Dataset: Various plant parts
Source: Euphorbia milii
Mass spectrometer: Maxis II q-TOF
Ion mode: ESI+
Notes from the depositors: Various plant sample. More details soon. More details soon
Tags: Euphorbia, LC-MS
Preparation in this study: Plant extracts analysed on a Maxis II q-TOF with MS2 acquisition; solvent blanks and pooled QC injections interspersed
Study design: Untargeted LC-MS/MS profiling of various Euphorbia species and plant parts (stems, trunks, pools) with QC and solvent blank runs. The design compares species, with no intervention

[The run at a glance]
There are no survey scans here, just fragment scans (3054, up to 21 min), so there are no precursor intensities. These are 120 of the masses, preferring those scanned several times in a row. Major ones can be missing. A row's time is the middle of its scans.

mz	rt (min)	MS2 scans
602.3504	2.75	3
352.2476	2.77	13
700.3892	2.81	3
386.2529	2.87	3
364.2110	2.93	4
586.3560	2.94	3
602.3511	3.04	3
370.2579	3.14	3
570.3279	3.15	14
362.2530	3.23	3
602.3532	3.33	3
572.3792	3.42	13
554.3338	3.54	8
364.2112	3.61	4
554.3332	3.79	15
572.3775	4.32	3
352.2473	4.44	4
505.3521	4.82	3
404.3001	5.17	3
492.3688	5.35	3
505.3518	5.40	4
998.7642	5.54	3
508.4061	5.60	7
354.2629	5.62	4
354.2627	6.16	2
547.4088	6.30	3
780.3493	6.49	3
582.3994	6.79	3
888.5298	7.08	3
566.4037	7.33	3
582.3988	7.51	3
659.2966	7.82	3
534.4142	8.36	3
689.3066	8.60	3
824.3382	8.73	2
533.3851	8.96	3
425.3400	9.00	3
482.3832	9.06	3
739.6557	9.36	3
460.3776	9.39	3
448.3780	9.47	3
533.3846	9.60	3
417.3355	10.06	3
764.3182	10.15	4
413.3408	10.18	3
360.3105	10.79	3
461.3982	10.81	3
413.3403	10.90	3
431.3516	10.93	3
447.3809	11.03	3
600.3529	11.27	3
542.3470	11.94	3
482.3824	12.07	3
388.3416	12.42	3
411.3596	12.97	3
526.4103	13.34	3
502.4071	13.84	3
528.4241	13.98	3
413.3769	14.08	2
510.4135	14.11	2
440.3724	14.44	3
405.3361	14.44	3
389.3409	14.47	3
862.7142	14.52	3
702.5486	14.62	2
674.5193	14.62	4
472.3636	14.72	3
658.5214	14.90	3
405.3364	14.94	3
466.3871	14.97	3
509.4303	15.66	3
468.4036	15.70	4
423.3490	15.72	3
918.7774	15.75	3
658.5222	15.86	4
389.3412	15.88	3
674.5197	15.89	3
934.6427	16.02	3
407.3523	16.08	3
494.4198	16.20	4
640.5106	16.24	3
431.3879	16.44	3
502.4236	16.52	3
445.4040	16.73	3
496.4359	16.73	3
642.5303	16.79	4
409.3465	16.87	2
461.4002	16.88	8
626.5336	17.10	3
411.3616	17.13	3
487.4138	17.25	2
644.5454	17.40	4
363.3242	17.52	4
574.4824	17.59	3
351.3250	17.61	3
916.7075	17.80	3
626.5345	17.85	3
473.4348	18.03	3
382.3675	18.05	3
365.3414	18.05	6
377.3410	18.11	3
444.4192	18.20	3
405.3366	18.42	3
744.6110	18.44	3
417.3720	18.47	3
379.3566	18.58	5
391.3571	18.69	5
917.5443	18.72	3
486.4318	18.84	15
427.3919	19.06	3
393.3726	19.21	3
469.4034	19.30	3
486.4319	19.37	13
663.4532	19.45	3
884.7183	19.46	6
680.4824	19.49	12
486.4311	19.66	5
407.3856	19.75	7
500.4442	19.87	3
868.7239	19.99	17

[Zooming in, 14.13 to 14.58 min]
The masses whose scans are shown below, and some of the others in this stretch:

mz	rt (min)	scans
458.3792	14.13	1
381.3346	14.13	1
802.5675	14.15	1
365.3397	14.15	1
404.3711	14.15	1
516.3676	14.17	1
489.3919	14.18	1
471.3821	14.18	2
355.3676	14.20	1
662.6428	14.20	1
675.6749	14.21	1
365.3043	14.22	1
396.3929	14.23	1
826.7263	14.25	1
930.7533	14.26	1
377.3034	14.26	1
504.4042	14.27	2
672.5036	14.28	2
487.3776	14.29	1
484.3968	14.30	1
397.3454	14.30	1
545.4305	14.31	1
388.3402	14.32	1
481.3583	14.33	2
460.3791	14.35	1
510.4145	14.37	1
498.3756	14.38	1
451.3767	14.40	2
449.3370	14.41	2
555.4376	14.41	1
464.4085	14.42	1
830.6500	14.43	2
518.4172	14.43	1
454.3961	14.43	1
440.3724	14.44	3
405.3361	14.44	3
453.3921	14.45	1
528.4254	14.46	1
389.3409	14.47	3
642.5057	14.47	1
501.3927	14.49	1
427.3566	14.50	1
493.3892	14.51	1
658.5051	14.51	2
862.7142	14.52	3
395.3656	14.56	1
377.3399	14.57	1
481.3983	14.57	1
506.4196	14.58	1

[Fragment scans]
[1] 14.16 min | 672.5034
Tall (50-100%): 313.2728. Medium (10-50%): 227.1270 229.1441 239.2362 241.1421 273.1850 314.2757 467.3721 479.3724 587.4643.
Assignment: Ranked ion formulas (unconfirmed): C37H70NO9+ 0.19.

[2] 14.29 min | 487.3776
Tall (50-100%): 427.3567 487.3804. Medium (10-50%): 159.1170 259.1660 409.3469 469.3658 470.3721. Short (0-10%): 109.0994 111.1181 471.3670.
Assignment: Composition C31H51O4+; not identified further. This scan alone may not settle the call.
Fragment ions:
109.0994 C8H13+
111.1181 C8H15+
159.1170 C12H15+
259.1660 C17H23O2+
409.3469 C29H45O+ loss of C2H6O3
427.3567 C29H47O2+ loss of C2H4O2
469.3658 C31H49O3+ loss of H2O
487.3804 precursor

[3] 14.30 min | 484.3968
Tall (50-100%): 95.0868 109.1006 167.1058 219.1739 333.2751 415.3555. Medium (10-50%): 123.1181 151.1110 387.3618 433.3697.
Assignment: Fragments with one fitting formula: 123.1181 C9H15+, 95.0868 C7H11+.

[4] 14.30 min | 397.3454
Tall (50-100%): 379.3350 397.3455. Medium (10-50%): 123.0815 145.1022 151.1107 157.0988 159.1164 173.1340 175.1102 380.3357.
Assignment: Composition C28H45O+; not identified further. Class: Steroids and steroid derivatives.
Fragment ions:
123.0815 C8H11O+
145.1022 C11H13+
151.1107 C10H15O+
159.1164 C12H15+
173.1340 C13H17+
175.1102 C12H15O+
379.3350 C28H43+ loss of H2O
397.3455 precursor

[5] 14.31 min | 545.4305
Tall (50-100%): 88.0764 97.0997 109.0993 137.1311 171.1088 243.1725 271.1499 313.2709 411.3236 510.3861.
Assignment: Fragments with one fitting formula: 97.0997 C7H13+, 88.0764 C4H10NO+.

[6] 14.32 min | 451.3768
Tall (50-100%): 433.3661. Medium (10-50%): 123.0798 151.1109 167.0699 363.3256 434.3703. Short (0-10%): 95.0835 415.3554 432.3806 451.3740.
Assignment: Best ion formula, uncertain: C28H51O4+. This scan alone may not settle the call.
Fragment ions:
95.0835 C7H11+
123.0798 C8H11O+
151.1109 C10H15O+
167.0699 C9H11O3+
363.3256 C24H43O2+ loss of C4H8O2
415.3554 C28H47O2+ loss of 2 H2O
433.3661 C28H49O3+ loss of H2O
451.3740 precursor

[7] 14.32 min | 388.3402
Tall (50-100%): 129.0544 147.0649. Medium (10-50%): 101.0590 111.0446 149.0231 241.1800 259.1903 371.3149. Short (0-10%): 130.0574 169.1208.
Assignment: [M+NH4]+ of C22H42O4, probably Di(2-ethylhexyl) adipate, CCCCC(CC)COC(=O)CCCCC(=O)OCC(CC)CCCC. Class: Fatty Acyls.
Chance of each structure for C22H42O4 [M+NH4]+:
Di(2-ethylhexyl) adipate, CCCCC(CC)COC(=O)CCCCC(=O)OCC(CC)CCCC: 0.71
Dioctyl adipate, CCCCCCCCOC(=O)CCCCC(=O)OCCCCCCCC: 0.13
bis(6-methylheptyl) hexanedioate, CC(C)CCCCCOC(=O)CCCCC(=O)OCCCCCC(C)C: 0.03
bis(2,2,4-trimethylpentyl) hexanedioate, CC(C)CC(C)(C)COC(=O)CCCCC(=O)OCC(C)(C)CC(C)C: 0.03
other: 0.10
Fragment ions:
101.0590 C5H9O2+
111.0446 C6H7O2+
129.0544 C6H9O3+
147.0649 C6H11O4+
169.1208 C10H17O2+
259.1903 C14H27O4+ (*OC(=O)CCCCC(=O)OCC(CC)CCCC)
371.3149 C22H43O4+ loss of NH3

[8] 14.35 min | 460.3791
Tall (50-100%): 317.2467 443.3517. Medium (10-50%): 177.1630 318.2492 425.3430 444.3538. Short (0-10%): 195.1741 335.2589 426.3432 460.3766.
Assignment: Best ion formula, uncertain: C29H50NO3+.
Fragment ions:
177.1630 C13H21+
195.1741 C13H23O+
317.2467 C21H33O2+
335.2589 C21H35O3+
425.3430 C29H45O2+ loss of H2O + NH3
443.3517 C29H47O3+ loss of NH3
460.3766 precursor

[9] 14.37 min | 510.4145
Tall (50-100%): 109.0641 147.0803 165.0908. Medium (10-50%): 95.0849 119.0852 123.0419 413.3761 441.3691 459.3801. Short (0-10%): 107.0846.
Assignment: Best ion formula, uncertain: C30H56NO5+. Another ion of the same compound would help confirm this.
Fragment ions:
95.0849 C7H11+
107.0846 C8H11+
109.0641 C7H9O+
119.0852 C9H11+
123.0419 C7H7O2+
147.0803 C10H11O+
165.0908 C10H13O2+
413.3761 C29H49O+

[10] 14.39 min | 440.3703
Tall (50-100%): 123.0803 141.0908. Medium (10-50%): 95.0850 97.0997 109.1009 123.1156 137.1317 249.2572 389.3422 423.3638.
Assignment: Ion C26H50NO4+, likely [M+NH4]+ of C26H46O4; structure open.
Fragment ions:
95.0850 C7H11+
97.0997 C7H13+
109.1009 C8H13+
123.0803 C8H11O+
123.1156 C9H15+
137.1317 C10H17+
141.0908 C8H13O2+
249.2572 C18H33+

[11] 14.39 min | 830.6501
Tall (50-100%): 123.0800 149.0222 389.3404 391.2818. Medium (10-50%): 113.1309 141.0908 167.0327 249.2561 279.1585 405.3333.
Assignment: Fragments with one fitting formula: 113.1309 C8H17+.

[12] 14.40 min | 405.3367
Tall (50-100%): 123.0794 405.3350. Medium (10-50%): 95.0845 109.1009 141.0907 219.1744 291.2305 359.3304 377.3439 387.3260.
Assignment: Appears at about the same time as scan 10, and together they fit one molecule, C26H46O4, as [M+NH4]+ there and [M+H-H2O]+ here. That would make the ion C26H45O3+.
Fragment ions:
95.0845 C7H11+
109.1009 C8H13+
123.0794 C8H11O+
141.0907 C8H13O2+
219.1744 C15H23O+
291.2305 C19H31O2+
359.3304 C25H43O+ loss of CH2O2
377.3439 C25H45O2+ loss of CO
387.3260 C26H43O2+ loss of H2O
405.3350 precursor

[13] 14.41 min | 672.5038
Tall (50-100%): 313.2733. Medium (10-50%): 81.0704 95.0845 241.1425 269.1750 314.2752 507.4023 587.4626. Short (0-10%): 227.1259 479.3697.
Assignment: Fragments with one fitting formula: 81.0704 C6H9+. Ranked ion formulas (unconfirmed): C37H70NO9+ 0.21.

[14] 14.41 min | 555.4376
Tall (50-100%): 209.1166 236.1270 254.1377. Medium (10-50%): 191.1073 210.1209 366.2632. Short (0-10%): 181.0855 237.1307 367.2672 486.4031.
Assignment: Ranked ion formulas (unconfirmed): C31H59N2O6+ 0.60. If right, neutral C31H55NO6, [M+NH4]+. Under C31H59N2O6+: peaks explained: 366.2632 C21H36NO4+, 254.1377 C13H20NO4+, 236.1270 C13H18NO3+, 209.1166 C12H17O3+, 191.1073 C12H15O2+, 181.0855 C10H13O3+.

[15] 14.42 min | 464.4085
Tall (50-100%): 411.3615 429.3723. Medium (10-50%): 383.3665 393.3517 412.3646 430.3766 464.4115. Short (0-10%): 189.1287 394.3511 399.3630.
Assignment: Ion C29H54NO3+, likely [M+NH4]+ of C29H50O3; structure open.
Fragment ions:
383.3665 C28H47+
393.3517 C29H45+
411.3615 C29H47O+ loss of 2 H2O + NH3
429.3723 C29H49O2+ loss of H2O + NH3
464.4115 precursor

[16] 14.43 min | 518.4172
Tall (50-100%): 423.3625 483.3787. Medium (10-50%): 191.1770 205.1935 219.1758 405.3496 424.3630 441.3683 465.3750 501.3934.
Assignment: Ion C32H56NO4+, likely [M+NH4]+ of C32H52O4; structure open.
Fragment ions:
191.1770 C14H23+
205.1935 C15H25+
219.1758 C15H23O+
405.3496 C30H45+
423.3625 C30H47O+
441.3683 C30H49O2+ loss of C2H7NO2
465.3750 C32H49O2+ loss of 2 H2O + NH3
483.3787 C32H51O3+ loss of H2O + NH3
501.3934 C32H53O4+ loss of NH3

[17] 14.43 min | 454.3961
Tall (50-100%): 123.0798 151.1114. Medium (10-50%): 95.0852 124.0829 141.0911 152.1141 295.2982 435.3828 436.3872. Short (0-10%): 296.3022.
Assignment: Best ion formula, uncertain: C28H53O4+. What was isolated is the M+1 isotope of that ion.

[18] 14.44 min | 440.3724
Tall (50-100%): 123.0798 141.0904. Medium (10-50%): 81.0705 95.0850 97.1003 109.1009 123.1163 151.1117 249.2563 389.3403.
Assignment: Ion C26H50NO4+, likely [M+NH4]+ of C26H46O4; structure open.
Fragment ions:
81.0705 C6H9+
95.0850 C7H11+
97.1003 C7H13+
109.1009 C8H13+
123.0798 C8H11O+
123.1163 C9H15+
141.0904 C8H13O2+
151.1117 C10H15O+
249.2563 C18H33+

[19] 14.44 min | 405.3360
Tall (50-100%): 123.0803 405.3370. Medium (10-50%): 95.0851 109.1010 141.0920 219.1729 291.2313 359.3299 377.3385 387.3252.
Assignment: Elutes with scan 10, and the two masses fit one molecule, C26H46O4, as [M+NH4]+ there and [M+H-H2O]+ here. That would make the ion C26H45O3+.
Fragment ions:
95.0851 C7H11+
109.1010 C8H13+
123.0803 C8H11O+
141.0920 C8H13O2+
219.1729 C15H23O+
291.2313 C19H31O2+
359.3299 C25H43O+ loss of CH2O2
377.3385 C25H45O2+ loss of CO
387.3252 C26H43O2+ loss of H2O
405.3370 precursor

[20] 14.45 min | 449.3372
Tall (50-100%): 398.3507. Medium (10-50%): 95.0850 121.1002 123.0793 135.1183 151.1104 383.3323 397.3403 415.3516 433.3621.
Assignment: Composition C29H46NaO2+; not identified further. Another ion of the same compound would help confirm this.
Fragment ions:
95.0850 C7H11+
135.1183 C10H15+
383.3323 C27H43O+ loss of C2H3NaO

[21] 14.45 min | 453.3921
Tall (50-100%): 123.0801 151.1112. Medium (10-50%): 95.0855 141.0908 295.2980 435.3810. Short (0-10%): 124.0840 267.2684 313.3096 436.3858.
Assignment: Best ion formula, uncertain: C28H53O4+.
Fragment ions:
95.0855 C7H11+
123.0801 C8H11O+
141.0908 C8H13O2+
151.1112 C10H15O+
267.2684 C18H35O+
295.2980 C20H39O+
313.3096 C20H41O2+
435.3810 C28H51O3+ loss of H2O

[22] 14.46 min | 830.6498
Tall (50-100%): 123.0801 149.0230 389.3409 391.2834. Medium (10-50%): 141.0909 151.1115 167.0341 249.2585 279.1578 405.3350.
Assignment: Not annotated.

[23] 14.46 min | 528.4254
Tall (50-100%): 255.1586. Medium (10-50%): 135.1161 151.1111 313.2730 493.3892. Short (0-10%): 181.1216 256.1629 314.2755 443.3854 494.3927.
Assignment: Best ion formula, uncertain: C30H58NO6+.
Fragment ions:
135.1161 C10H15+
151.1111 C10H15O+
181.1216 C11H17O2+
255.1586 C14H23O4+
313.2730 C19H37O3+
493.3892 C30H53O5+ loss of H2O + NH3

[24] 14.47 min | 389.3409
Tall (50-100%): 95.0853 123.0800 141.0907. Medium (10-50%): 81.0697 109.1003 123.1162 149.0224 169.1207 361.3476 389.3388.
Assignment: Losses from the precursor: CO to 361.3476. Ranked ion formulas (unconfirmed): C26H45O2+ 0.85. Under C26H45O2+: fragments: 361.3476 C25H45O+, 169.1207 C10H17O2+, 141.0907 C8H13O2+, 123.1162 C9H15+, 123.0800 C8H11O+, 109.1003 C8H13+, 95.0853 C7H11+, 81.0697 C6H9+.

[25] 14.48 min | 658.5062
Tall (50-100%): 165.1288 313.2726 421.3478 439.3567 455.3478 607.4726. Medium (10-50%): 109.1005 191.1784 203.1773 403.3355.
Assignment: Best ion formula, uncertain: C40H68NO6+. This scan alone may not settle the call.
Fragment ions:
109.1005 C8H13+
165.1288 C11H17O+
191.1784 C14H23+
203.1773 C15H23+
313.2726 C19H37O3+
439.3567 C30H47O2+
455.3478 C30H47O3+

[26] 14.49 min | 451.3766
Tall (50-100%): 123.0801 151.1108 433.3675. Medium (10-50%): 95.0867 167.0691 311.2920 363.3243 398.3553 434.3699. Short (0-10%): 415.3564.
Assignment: Best ion formula, uncertain: C28H51O4+.
Fragment ions:
95.0867 C7H11+
123.0801 C8H11O+
151.1108 C10H15O+
167.0691 C9H11O3+
311.2920 C20H39O2+
363.3243 C24H43O2+ loss of C4H8O2
415.3564 C28H47O2+ loss of 2 H2O
433.3675 C28H49O3+ loss of H2O

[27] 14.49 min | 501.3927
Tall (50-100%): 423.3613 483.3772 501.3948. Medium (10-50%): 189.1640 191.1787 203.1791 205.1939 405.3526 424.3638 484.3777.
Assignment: Composition C32H53O4+; not identified further. Class: Prenol lipids.
Fragment ions:
189.1640 C14H21+
191.1787 C14H23+
203.1791 C15H23+
205.1939 C15H25+
405.3526 C30H45+
423.3613 C30H47O+ loss of C2H6O3
483.3772 C32H51O3+ loss of H2O
501.3948 precursor

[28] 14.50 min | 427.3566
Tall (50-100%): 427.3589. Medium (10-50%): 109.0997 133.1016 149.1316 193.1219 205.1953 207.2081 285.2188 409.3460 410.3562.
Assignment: Composition C29H47O2+; not identified further.
Fragment ions:
109.0997 C8H13+
193.1219 C12H17O2+
205.1953 C15H25+
207.2081 C15H27+
285.2188 C20H29O+
409.3460 C29H45O+ loss of H2O
427.3589 precursor

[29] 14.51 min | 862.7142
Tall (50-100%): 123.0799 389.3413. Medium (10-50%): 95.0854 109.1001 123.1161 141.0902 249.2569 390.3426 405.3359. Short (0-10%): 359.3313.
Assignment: Not annotated.

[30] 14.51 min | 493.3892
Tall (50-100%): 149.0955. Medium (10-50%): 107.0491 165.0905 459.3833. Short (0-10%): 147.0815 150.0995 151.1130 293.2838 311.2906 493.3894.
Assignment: Best ion formula, uncertain: C30H53O5+.
Fragment ions:
107.0491 C7H7O+
147.0815 C10H11O+
149.0955 C10H13O+
165.0905 C10H13O2+
311.2906 C20H39O2+
493.3894 precursor

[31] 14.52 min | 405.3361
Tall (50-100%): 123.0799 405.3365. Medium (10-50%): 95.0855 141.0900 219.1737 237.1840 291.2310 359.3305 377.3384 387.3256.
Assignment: Elutes with scan 10, and together they fit one molecule, C26H46O4, as [M+NH4]+ there and [M+H-H2O]+ here. The ion is then C26H45O3+.
Fragment ions:
95.0855 C7H11+
123.0799 C8H11O+
141.0900 C8H13O2+
219.1737 C15H23O+
237.1840 C15H25O2+
291.2310 C19H31O2+
359.3305 C25H43O+ loss of CH2O2
377.3384 C25H45O2+ loss of CO
387.3256 C26H43O2+ loss of H2O
405.3365 precursor

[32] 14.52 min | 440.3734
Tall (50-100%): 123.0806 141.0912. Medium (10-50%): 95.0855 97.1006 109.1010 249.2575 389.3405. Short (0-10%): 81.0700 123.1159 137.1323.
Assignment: Ion C26H50NO4+, likely [M+NH4]+ of C26H46O4; structure open.
Fragment ions:
81.0700 C6H9+
95.0855 C7H11+
97.1006 C7H13+
109.1010 C8H13+
123.0806 C8H11O+
123.1159 C9H15+
137.1323 C10H17+
141.0912 C8H13O2+
249.2575 C18H33+

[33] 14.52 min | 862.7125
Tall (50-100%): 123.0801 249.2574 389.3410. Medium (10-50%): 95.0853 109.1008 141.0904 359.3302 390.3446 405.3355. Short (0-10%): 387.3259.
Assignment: No confident match or formula.

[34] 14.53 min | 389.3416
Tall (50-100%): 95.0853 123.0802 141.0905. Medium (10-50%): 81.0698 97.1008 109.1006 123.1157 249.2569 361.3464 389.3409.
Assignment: Losses from the precursor: CO to 361.3464. Ranked ion formulas (unconfirmed): C26H45O2+ 0.88. Under C26H45O2+: fragment formulas: 361.3464 C25H45O+, 249.2569 C18H33+, 141.0905 C8H13O2+, 123.1157 C9H15+, 123.0802 C8H11O+, 109.1006 C8H13+, 97.1008 C7H13+, 95.0853 C7H11+, 81.0698 C6H9+.

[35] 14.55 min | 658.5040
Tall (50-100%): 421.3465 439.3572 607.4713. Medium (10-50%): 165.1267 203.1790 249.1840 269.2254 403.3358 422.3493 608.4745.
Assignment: Ion C40H68NO6+, likely [M+NH4]+ of C40H64O6; structure open. This scan alone may not settle the call.
Fragment ions:
165.1267 C11H17O+
203.1790 C15H23+
249.1840 C16H25O2+
269.2254 C20H29+
439.3572 C30H47O2+

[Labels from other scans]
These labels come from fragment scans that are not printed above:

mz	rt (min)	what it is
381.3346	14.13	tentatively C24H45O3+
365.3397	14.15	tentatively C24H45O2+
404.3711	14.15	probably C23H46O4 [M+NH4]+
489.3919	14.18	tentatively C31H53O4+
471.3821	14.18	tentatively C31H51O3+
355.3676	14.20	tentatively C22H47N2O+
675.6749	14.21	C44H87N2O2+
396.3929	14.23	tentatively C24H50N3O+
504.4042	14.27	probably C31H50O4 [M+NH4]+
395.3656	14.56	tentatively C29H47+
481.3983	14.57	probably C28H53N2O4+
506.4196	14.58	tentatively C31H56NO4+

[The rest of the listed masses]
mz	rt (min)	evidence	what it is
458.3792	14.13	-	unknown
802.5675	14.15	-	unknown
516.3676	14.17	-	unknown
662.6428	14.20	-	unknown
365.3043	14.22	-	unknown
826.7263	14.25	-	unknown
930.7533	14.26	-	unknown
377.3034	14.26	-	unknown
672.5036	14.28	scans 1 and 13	unknown
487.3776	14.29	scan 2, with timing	probably [M+H]+ of the molecule that gives 504.4042 (C31H50O4)
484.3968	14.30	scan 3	unknown
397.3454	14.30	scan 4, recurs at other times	C28H45O+ (perhaps background, or a peak's tail)
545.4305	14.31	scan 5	unknown
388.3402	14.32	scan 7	likely Di(2-ethylhexyl) adipate, C22H42O4 [M+NH4]+, usually a lab contaminant
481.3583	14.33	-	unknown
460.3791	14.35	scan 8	tentatively C29H50NO3+
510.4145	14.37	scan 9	tentatively C30H56NO5+
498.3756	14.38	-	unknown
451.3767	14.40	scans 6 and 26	tentatively C28H51O4+
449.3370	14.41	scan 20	probably C29H46NaO2+
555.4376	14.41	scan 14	unknown
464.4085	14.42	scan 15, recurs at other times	probably C29H50O3 [M+NH4]+ (perhaps background, or a peak's tail)
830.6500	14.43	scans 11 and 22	unknown
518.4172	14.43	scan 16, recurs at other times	probably C32H52O4 [M+NH4]+ (perhaps background, or a peak's tail)
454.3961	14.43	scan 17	perhaps an isotope peak of C28H53O4+
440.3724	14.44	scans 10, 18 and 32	probably C26H46O4 [M+NH4]+
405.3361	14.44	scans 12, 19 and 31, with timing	probably [M+H-H2O]+ of the molecule that gives 440.3724 (C26H46O4)
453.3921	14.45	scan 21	tentatively C28H53O4+
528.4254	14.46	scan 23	tentatively C30H58NO6+
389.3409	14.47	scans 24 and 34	unknown
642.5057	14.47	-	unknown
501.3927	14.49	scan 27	C32H53O4+
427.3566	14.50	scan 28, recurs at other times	C29H47O2+ (perhaps background, or a peak's tail)
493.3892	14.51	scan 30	tentatively C30H53O5+
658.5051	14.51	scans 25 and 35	probably C40H64O6 [M+NH4]+
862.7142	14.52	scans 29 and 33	unknown
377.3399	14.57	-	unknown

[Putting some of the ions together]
- At 14.27 min, 2 masses probably come from one molecule, C31H50O4: 504.4042 [M+NH4]+ and 487.3776 [M+H]+.
- At 14.44 min, 2 masses probably come from one molecule, C26H46O4: 440.3724 [M+NH4]+ and 405.3361 [M+H-H2O]+.